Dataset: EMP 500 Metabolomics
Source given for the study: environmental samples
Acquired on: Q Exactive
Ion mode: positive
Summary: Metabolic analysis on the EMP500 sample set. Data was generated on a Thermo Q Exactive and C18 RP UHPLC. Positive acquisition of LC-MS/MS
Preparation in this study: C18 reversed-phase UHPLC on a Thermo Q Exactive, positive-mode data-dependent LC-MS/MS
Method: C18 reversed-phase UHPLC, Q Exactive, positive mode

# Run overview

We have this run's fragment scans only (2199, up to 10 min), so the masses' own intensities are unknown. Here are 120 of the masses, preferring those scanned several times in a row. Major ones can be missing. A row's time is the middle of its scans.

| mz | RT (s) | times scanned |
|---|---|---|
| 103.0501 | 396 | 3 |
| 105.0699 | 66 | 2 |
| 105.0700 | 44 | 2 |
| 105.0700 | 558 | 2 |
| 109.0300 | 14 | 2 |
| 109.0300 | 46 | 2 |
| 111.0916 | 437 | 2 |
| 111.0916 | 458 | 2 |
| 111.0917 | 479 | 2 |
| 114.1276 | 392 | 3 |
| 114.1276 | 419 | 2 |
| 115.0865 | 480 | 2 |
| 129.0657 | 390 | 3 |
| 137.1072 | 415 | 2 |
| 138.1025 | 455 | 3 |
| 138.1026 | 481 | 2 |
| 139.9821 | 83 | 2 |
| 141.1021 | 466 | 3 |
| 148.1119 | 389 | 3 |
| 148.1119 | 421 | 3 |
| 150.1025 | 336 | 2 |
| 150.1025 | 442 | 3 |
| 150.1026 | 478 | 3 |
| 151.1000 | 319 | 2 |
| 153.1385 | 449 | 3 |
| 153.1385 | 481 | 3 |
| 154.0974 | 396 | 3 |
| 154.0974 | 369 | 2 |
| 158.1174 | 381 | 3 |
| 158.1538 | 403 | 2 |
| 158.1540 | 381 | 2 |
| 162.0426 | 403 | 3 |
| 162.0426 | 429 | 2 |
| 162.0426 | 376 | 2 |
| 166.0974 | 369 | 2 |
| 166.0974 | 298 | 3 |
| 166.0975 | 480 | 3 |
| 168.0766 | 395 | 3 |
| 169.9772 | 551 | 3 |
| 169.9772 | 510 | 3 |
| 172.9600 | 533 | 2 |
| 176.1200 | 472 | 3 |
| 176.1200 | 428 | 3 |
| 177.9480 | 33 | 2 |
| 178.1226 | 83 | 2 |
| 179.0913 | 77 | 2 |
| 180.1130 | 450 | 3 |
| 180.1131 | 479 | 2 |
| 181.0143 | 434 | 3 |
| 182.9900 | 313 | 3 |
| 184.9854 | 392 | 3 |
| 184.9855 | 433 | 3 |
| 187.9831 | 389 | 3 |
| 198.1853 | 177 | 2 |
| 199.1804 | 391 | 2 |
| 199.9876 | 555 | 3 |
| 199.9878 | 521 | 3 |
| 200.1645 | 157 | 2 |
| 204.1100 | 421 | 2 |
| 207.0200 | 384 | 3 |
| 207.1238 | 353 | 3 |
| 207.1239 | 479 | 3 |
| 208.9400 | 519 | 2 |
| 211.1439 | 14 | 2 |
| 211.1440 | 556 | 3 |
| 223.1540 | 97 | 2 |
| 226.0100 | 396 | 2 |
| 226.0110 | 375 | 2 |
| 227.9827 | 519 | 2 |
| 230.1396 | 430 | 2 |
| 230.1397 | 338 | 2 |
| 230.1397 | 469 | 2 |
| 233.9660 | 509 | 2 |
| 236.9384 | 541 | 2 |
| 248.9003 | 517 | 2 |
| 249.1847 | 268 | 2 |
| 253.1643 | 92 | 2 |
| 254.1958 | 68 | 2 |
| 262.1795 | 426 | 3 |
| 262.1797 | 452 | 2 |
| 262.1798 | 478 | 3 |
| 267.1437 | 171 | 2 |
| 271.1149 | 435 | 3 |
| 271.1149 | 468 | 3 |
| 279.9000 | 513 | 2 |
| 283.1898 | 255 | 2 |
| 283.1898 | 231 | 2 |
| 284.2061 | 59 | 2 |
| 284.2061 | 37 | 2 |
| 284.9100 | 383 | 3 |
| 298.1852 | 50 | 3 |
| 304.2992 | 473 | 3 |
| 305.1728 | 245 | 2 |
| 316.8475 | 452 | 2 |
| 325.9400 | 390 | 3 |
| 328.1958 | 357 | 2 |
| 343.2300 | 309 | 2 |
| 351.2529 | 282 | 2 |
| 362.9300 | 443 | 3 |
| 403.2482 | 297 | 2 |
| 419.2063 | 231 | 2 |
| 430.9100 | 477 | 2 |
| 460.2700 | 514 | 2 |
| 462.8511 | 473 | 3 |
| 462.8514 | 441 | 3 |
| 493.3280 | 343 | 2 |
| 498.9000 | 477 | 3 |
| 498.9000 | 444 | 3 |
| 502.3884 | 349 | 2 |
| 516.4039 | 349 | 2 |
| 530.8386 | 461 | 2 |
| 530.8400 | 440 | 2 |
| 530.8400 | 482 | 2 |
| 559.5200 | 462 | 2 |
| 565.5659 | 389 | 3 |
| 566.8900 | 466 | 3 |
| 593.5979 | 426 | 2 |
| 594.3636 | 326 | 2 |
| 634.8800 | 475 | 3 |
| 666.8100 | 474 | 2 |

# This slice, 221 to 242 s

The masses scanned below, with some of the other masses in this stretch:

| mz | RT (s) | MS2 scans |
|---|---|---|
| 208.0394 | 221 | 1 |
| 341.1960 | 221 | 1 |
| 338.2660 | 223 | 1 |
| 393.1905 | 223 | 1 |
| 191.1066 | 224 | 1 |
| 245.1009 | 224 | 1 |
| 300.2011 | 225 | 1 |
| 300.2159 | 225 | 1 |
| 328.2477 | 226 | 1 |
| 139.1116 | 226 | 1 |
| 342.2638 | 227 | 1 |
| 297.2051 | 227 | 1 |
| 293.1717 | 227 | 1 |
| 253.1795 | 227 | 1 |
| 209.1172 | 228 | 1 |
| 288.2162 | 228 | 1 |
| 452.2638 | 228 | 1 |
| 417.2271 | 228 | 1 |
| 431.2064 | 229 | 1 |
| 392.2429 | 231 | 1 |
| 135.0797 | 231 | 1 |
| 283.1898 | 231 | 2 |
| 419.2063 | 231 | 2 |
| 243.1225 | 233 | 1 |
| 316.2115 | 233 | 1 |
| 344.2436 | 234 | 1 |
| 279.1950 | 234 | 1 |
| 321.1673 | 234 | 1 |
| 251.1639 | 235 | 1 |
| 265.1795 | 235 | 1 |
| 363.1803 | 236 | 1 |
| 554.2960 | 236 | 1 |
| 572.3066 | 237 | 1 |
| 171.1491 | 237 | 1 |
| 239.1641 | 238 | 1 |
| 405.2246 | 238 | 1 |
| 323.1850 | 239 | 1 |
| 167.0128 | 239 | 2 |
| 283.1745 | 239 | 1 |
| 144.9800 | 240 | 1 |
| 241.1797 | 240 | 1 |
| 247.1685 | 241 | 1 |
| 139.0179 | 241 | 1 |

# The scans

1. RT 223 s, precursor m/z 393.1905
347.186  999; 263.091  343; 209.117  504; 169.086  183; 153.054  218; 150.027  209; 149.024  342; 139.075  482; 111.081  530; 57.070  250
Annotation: Likely formula C21H28O7 ([M+H]+, ion C21H29O7+).
Assigned peaks:
  57.070 C4H9+
  111.081 C7H11O+
  139.075 C8H11O2+
  149.024 C8H5O3+
  153.054 C8H9O3+
  169.086 C9H13O3+
  209.117 C12H17O3+
  263.091 C14H15O5+
  347.186 C20H27O5+ (CH2O2 lost)

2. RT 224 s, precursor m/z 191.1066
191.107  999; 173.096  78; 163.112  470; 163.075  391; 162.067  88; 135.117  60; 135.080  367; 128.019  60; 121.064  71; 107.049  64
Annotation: The ion is C12H15O2+.
Assigned peaks:
  107.049 C7H7O+ (C5H8O lost)
  121.064 C8H9O+ (C4H6O lost)
  135.080 C9H11O+ (C3H4O lost)
  135.117 C10H15+ (C2O2 lost)
  162.067 C10H10O2+•
  163.075 C10H11O2+ (C2H4 lost)
  163.112 C11H15O+ (CO lost)
  173.096 C12H13O+ (H2O lost)
  191.107 C12H15O2+ (precursor)

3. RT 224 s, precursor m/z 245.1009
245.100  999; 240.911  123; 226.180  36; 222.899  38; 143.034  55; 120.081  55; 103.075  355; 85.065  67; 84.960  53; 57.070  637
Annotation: Fragments with one fitting formula: 120.081 C8H10N+, 57.070 C4H9+. Tentative formulas, best first: C11H17O6+, score 0.39.

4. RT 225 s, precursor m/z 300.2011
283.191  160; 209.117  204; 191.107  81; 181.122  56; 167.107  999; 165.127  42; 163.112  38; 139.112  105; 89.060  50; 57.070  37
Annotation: Tentative composition C12H30NO7+. Another ion of the same compound would help confirm this.
Assigned peaks:
  89.060 C4H9O2+
  139.112 C9H15O+
  165.127 C11H17O+
  167.107 C10H15O2+
  181.122 C11H17O2+

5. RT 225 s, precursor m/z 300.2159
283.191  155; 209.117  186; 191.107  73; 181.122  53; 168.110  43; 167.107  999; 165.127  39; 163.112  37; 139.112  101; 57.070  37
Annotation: Likely formula C16H26O4 ([M+NH4]+, ion C16H30NO4+).
Assigned peaks:
  139.112 C9H15O+
  167.107 C10H15O2+
  181.122 C11H17O2+
  283.191 C16H27O4+ (NH3 lost)

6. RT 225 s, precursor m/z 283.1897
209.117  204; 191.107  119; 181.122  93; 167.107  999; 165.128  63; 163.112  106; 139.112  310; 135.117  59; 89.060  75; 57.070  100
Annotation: Likely formula C16H26O4 ([M+H]+, ion C16H27O4+).
Assigned peaks:
  57.070 C4H9+
  135.117 C10H15+
  139.112 C9H15O+
  163.112 C11H15O+
  165.128 C11H17O+
  167.107 C10H15O2+
  181.122 C11H17O2+
  209.117 C12H17O3+ (C4H10O lost)

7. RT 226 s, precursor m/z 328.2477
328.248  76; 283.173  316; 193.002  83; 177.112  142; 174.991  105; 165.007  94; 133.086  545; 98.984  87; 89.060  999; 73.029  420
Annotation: Likely formula C18H30O4 ([M+NH4]+, ion C18H34NO4+).
Assigned peaks:
  73.029 C3H5O2+
  328.248 C18H34NO4+ (precursor)

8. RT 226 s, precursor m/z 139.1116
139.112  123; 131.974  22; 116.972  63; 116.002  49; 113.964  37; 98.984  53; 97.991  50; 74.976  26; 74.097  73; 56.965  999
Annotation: The ion is C9H15O+. A better scan would help confirm this. Some main peaks are unassigned, so the spectrum may be mixed.

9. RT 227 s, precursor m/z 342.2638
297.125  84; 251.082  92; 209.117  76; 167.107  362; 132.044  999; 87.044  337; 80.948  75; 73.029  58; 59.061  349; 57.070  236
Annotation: Tentative composition C19H36NO4+. A better scan would help confirm this.
Assigned peaks:
  57.070 C4H9+
  73.029 C3H5O2+
  87.044 C4H7O2+
  132.044 C8H6NO+
  167.107 C10H15O2+

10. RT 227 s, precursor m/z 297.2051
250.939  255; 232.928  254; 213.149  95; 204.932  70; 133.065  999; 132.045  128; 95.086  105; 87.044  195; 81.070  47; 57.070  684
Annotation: Tentative composition C17H29O4+.
Assigned peaks:
  57.070 C4H9+
  81.070 C6H9+
  87.044 C4H7O2+
  95.086 C7H11+
  133.065 C9H9O+
  213.149 C12H21O3+ (C5H8O lost)

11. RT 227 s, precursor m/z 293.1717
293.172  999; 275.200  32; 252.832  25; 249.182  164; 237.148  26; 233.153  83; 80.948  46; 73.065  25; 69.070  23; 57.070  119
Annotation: Likely formula C15H26O4 ([M+Na]+, ion C15H26NaO4+).
Assigned peaks:
  57.070 C4H9+
  69.070 C5H9+
  73.065 C4H9O+
  233.153 C15H21O2+
  237.148 C14H21O3+
  249.182 C14H26NaO2+ (CO2 lost)
  293.172 C15H26NaO4+ (precursor)
Possible structures for C15H26O4 [M+Na]+ (probability):
  Ethylene brassylate, O=C1CCCCCCCCCCCC(=O)OCCO1 (0.41)
  something else (0.59)

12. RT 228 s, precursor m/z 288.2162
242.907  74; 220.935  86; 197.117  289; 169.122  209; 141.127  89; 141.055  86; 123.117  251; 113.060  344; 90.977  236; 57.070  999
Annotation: Elutes with scan 11, and the two masses fit one molecule, C15H26O4, as [M+Na]+ there and [M+NH4]+ here. The ion is then C15H30NO4+.
Assigned peaks:
  57.070 C4H9+
  113.060 C6H9O2+
  123.117 C9H15+
  141.055 C7H9O3+
  141.127 C9H17O+
  169.122 C10H17O2+

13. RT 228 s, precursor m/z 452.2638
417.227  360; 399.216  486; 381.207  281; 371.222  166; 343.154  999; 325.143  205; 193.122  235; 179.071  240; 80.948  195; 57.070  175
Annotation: Likely formula C24H34O7 ([M+NH4]+, ion C24H38NO7+).
Assigned peaks:
  57.070 C4H9+
  179.071 C10H11O3+
  193.122 C12H17O2+
  371.222 C23H31O4+
  381.207 C24H29O4+
  399.216 C24H31O5+ (2 H2O + NH3 lost)
  417.227 C24H33O6+ (H2O + NH3 lost)

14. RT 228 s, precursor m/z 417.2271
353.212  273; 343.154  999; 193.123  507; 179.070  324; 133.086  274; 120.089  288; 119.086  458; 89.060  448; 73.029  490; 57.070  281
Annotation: Comes out with scan 13, and the two masses fit one molecule, C24H34O7, as [M+NH4]+ there and [M+H-H2O]+ here. The ion is then C24H33O6+.
Assigned peaks:
  57.070 C4H9+
  73.029 C3H5O2+
  119.086 C9H11+
  179.070 C10H11O3+
  193.123 C12H17O2+
  343.154 C20H23O5+ (C4H10O lost)
  353.212 C23H29O3+ (CH2O2 + H2O lost)

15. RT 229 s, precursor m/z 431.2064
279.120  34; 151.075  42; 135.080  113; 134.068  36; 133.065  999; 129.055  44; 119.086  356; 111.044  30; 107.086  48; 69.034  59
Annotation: Tentative composition C24H31O7+.
Assigned peaks:
  69.034 C4H5O+
  107.086 C8H11+
  119.086 C9H11+
  129.055 C6H9O3+
  133.065 C9H9O+
  135.080 C9H11O+
  151.075 C9H11O2+

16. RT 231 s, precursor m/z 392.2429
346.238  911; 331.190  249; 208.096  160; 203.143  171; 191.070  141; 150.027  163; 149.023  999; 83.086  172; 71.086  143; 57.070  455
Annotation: The ion is C22H34NO5+.
Assigned peaks:
  57.070 C4H9+
  71.086 C5H11+
  83.086 C6H11+
  149.023 C8H5O3+
  191.070 C11H11O3+
  203.143 C14H19O+
  208.096 C11H14NO3+
  331.190 C20H27O4+ (C2H7NO lost)
  346.238 C21H32NO3+ (CH2O2 lost)

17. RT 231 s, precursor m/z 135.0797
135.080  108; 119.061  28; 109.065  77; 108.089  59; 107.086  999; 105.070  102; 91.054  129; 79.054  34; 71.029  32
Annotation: Likely formula C9H10O ([M+H]+, ion C9H11O+). Likely class: Benzene and substituted derivatives.
Assigned peaks:
  91.054 C7H7+ (C2H4O lost)
  105.070 C8H9+ (CH2O lost)
  107.086 C8H11+ (CO lost)
  109.065 C7H9O+ (C2H2 lost)
  135.080 C9H11O+ (precursor)
Possible structures for C9H10O [M+H]+ (probability):
  3,4-Dimethylbenzaldehyde, Cc1ccc(C=O)cc1C (0.15)
  2,4-Dimethylbenzaldehyde, Cc1ccc(C=O)c(C)c1 (0.07)
  3,5-Dimethylbenzaldehyde, Cc1cc(C)cc(C=O)c1 (0.04)
  something else (0.74)

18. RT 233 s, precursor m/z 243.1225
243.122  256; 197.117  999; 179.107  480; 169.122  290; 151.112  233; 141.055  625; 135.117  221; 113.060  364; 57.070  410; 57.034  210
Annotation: The ion is C12H19O5+.
Assigned peaks:
  57.034 C3H5O+
  57.070 C4H9+
  113.060 C6H9O2+
  135.117 C10H15+
  141.055 C7H9O3+
  151.112 C10H15O+ (C2H4O4 lost)
  169.122 C10H17O2+ (C2H2O3 lost)
  179.107 C11H15O2+ (CH2O2 + H2O lost)
  197.117 C11H17O3+ (CH2O2 lost)
  243.122 C12H19O5+ (precursor)

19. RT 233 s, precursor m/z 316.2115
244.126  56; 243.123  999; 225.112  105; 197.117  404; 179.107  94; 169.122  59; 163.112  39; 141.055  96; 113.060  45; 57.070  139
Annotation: Likely formula C16H26O5 ([M+NH4]+, ion C16H30NO5+).
Assigned peaks:
  57.070 C4H9+
  113.060 C6H9O2+
  141.055 C7H9O3+
  169.122 C10H17O2+
  197.117 C11H17O3+
  243.123 C12H19O5+ (C4H11N lost)

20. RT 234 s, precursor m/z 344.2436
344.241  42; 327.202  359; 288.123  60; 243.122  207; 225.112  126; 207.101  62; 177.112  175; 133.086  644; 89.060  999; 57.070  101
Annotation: Tentative composition C18H34NO5+. A better scan would help confirm this.
Assigned peaks:
  57.070 C4H9+
  243.122 C12H19O5+
  344.241 C18H34NO5+ (precursor)

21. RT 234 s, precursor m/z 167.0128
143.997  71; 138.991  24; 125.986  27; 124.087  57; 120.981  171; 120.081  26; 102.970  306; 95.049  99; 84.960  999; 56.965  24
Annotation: Reads as inorganic or metal-containing ion.

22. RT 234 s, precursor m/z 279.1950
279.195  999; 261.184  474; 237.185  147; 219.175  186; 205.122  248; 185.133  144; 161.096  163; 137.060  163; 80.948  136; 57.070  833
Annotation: The ion is C17H27O3+.
Assigned peaks:
  57.070 C4H9+
  137.060 C8H9O2+
  161.096 C11H13O+
  185.133 C14H17+
  205.122 C13H17O2+ (C4H10O lost)
  219.175 C15H23O+ (C2H4O2 lost)
  237.185 C15H25O2+ (C2H2O lost)
  261.184 C17H25O2+ (H2O lost)
  279.195 C17H27O3+ (precursor)

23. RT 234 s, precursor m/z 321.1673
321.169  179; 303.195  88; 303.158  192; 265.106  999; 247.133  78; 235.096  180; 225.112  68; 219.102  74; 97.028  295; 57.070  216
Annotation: Elutes with scan 19, and together they fit one molecule, C16H26O5, as [M+NH4]+ there and [M+Na]+ here. The ion is then C16H26NaO5+.
Assigned peaks:
  57.070 C4H9+
  97.028 C5H5O2+
  219.102 C13H15O3+
  225.112 C12H17O4+ (C4H9NaO lost)
  247.133 C15H19O3+
  265.106 C12H18NaO5+ (C4H8 lost)
  303.158 C16H24NaO4+ (H2O lost)
  321.169 C16H26NaO5+ (precursor)

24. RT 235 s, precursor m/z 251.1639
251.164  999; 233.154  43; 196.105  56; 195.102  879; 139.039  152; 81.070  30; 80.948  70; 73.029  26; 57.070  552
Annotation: Likely formula C15H22O3 ([M+H]+, ion C15H23O3+).
Assigned peaks:
  57.070 C4H9+
  139.039 C7H7O3+
  195.102 C11H15O3+ (C4H8 lost)
  233.154 C15H21O2+ (H2O lost)
  251.164 C15H23O3+ (precursor)

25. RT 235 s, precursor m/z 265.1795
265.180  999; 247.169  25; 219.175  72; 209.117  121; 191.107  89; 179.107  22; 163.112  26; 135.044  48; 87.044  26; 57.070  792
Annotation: The ion is C16H25O3+.
Assigned peaks:
  57.070 C4H9+
  135.044 C8H7O2+
  191.107 C12H15O2+ (C4H10O lost)
  209.117 C12H17O3+ (C4H8 lost)
  219.175 C15H23O+ (CH2O2 lost)
  265.180 C16H25O3+ (precursor)

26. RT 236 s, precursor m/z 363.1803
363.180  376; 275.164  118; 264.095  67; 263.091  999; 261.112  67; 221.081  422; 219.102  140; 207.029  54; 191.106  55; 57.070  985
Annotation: Likely formula C20H26O6 ([M+H]+, ion C20H27O6+).
Assigned peaks:
  57.070 C4H9+
  191.106 C12H15O2+
  207.029 C10H7O5+
  219.102 C13H15O3+
  221.081 C12H13O4+
  261.112 C15H17O4+
  263.091 C14H15O5+
  275.164 C17H23O3+ (C3H4O3 lost)
  363.180 C20H27O6+ (precursor)

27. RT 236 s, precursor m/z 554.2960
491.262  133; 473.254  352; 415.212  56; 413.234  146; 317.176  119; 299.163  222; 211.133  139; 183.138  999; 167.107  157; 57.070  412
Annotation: Likely formula C28H40O10 ([M+NH4]+, ion C28H44NO10+).
Assigned peaks:
  57.070 C4H9+
  167.107 C10H15O2+
  183.138 C11H19O2+
  211.133 C12H19O3+
  299.163 C19H23O3+
  317.176 C19H25O4+
  413.234 C25H33O5+
  473.254 C27H37O7+
  491.262 C27H39O8+ (CH5NO2 lost)

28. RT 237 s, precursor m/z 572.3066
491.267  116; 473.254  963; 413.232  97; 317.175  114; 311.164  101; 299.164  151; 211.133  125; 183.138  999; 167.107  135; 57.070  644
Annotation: Tentatively the lipid SQMG 16:1 (C25H46O11S, [M+NH4]+). A better scan would help confirm this.
Assigned peaks:
  57.070 C4H9+
  167.107 C10H15O2+
  183.138 C11H19O2+
  211.133 C12H19O3+
  299.164 C19H23O3+
  311.164 C20H23O3+
  491.267 C24H43O8S+

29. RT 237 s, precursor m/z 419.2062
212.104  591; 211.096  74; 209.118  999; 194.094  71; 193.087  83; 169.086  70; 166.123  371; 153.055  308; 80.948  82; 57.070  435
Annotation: The ion is C23H31O7+.
Assigned peaks:
  57.070 C4H9+
  153.055 C8H9O3+
  169.086 C9H13O3+
  209.118 C12H17O3+
  211.096 C11H15O4+
  212.104 C11H16O4+•

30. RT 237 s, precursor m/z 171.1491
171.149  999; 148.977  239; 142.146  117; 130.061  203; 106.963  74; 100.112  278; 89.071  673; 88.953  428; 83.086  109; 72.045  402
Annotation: Likely formula C9H18N2O ([M+H]+, ion C9H19N2O+).
Assigned peaks:
  72.045 C3H6NO+ (C6H13N lost)
  83.086 C6H11+ (C3H8N2O lost)
  89.071 C3H9N2O+ (C6H10 lost)
  100.112 C6H14N+ (C3H5NO lost)
  171.149 C9H19N2O+ (precursor)
Possible structures for C9H18N2O [M+H]+ (probability):
  3-Cyclohexyl-1,1-dimethylurea, CN(C)C(=O)NC1CCCCC1 (0.33)
  1-Cyclohexyl-3-ethylurea, CCNC(=O)NC1CCCCC1 (0.04)
  something else (0.63)

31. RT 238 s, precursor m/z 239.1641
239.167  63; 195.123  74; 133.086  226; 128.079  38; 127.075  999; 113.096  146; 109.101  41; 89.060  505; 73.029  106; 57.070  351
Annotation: Likely formula C14H22O3 ([M+H]+, ion C14H23O3+).
Assigned peaks:
  57.070 C4H9+
  73.029 C3H5O2+
  109.101 C8H13+
  113.096 C7H13O+
  127.075 C7H11O2+
  239.167 C14H23O3+ (precursor)

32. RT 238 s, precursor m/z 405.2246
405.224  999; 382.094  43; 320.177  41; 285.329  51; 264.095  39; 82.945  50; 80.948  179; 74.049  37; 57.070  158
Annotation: Tentative composition C21H34NaO6+. Another ion of the same compound would help confirm this.

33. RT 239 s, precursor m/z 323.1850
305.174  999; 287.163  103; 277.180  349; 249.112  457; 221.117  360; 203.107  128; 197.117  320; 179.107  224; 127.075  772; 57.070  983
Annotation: Likely formula C18H26O5 ([M+H]+, ion C18H27O5+).
Assigned peaks:
  57.070 C4H9+
  127.075 C7H11O2+
  179.107 C11H15O2+
  197.117 C11H17O3+
  203.107 C13H15O2+
  221.117 C13H17O3+
  249.112 C14H17O4+ (C4H10O lost)
  277.180 C17H25O3+ (CH2O2 lost)
  287.163 C18H23O3+ (2 H2O lost)
  305.174 C18H25O4+ (H2O lost)

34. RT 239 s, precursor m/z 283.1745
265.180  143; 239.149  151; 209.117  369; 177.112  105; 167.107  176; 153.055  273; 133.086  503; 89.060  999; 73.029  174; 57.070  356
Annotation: [M+H]+ of C12H26O7, probably Hexaethylene glycol, OCCOCCOCCOCCOCCOCCO.
Assigned peaks:
  57.070 C4H9+
  73.029 C3H5O2+
  89.060 C4H9O2+
  133.086 C6H13O3+
  153.055 C8H9O3+
  167.107 C10H15O2+
  177.112 C8H17O4+
  239.149 C10H23O6+ (C2H4O lost)
Possible structures for C12H26O7 [M+H]+ (probability):
  Hexaethylene glycol, OCCOCCOCCOCCOCCOCCO (0.78)
  something else (0.22)

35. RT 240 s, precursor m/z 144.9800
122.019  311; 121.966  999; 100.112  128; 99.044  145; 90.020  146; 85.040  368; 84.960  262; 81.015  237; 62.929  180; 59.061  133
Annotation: Mass differences fit C2H4O2 to 84.960.

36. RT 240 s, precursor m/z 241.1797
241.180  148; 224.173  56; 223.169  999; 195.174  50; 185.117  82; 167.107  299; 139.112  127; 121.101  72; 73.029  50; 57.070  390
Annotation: The ion is C14H25O3+.
Assigned peaks:
  57.070 C4H9+
  73.029 C3H5O2+
  121.101 C9H13+
  139.112 C9H15O+
  167.107 C10H15O2+ (C4H10O lost)
  185.117 C10H17O3+ (C4H8 lost)
  195.174 C13H23O+ (CH2O2 lost)
  223.169 C14H23O2+ (H2O lost)
  241.180 C14H25O3+ (precursor)

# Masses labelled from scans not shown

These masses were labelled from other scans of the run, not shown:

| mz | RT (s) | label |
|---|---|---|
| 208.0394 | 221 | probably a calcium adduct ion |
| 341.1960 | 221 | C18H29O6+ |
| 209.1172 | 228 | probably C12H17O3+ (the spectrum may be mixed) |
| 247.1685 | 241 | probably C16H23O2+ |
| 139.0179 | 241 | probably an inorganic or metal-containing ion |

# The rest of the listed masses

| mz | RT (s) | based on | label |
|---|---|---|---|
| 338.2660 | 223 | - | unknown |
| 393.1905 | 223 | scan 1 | probably C21H28O7 [M+H]+ |
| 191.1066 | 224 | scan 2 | C12H15O2+ |
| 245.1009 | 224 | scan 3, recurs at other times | unknown (perhaps background, or a peak's tail) |
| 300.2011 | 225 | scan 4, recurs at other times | tentatively C12H30NO7+ (perhaps background, or a peak's tail) |
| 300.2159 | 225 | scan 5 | probably C16H26O4 [M+NH4]+ |
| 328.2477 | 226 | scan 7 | probably C18H30O4 [M+NH4]+ |
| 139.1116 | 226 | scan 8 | probably C9H15O+ (the spectrum may be mixed) |
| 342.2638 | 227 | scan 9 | tentatively C19H36NO4+ |
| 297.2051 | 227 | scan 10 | tentatively C17H29O4+ |
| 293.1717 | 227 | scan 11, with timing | probably [M+Na]+ of the molecule that gives 288.2162 (C15H26O4) |
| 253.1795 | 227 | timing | probably [M+H-H2O]+ of the molecule that gives 288.2162 (C15H26O4) |
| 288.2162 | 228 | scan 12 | probably C15H26O4 [M+NH4]+ |
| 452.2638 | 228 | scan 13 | probably C24H34O7 [M+NH4]+ |
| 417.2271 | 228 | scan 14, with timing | probably [M+H-H2O]+ of the molecule that gives 452.2638 (C24H34O7) |
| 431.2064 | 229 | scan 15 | tentatively C24H31O7+ |
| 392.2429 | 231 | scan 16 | C22H34NO5+ |
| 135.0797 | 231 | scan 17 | probably C9H10O [M+H]+ |
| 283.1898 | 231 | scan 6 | probably C16H26O4 [M+H]+ |
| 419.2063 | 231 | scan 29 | C23H31O7+ |
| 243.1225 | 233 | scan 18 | C12H19O5+ |
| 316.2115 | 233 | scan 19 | probably C16H26O5 [M+NH4]+ |
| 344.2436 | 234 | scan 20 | tentatively C18H34NO5+ |
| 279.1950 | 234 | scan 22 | C17H27O3+ |
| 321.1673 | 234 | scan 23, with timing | probably [M+Na]+ of the molecule that gives 316.2115 (C16H26O5) |
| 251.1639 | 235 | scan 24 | probably C15H22O3 [M+H]+ |
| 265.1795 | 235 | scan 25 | C16H25O3+ |
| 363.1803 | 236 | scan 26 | probably C20H26O6 [M+H]+ |
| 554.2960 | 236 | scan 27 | probably C28H40O10 [M+NH4]+ |
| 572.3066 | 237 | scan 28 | tentatively SQMG 16:1, C25H46O11S [M+NH4]+ |
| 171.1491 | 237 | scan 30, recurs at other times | probably C9H18N2O [M+H]+ (perhaps background, or a peak's tail) |
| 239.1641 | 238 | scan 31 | probably C14H22O3 [M+H]+ |
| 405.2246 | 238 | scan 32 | tentatively C21H34NaO6+ |
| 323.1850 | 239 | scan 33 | probably C18H26O5 [M+H]+ |
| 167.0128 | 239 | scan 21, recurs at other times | probably an inorganic or metal-containing ion (perhaps background, or a peak's tail) |
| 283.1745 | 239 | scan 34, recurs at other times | likely Hexaethylene glycol, C12H26O7 [M+H]+, usually a lab contaminant (perhaps background, or a peak's tail) |
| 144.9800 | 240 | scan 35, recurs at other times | unknown (perhaps background, or a peak's tail) |
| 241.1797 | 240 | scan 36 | C14H25O3+ |

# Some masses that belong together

- At 228 s, 3 masses probably come from one molecule, C15H26O4: 288.2162 [M+NH4]+, 293.1717 [M+Na]+ and 253.1795 [M+H-H2O]+.
- At 228 s, 2 masses probably come from one molecule, C24H34O7: 452.2638 [M+NH4]+ and 417.2271 [M+H-H2O]+.
- At 233 s, 2 masses probably come from one molecule, C16H26O5: 316.2115 [M+NH4]+ and 321.1673 [M+Na]+.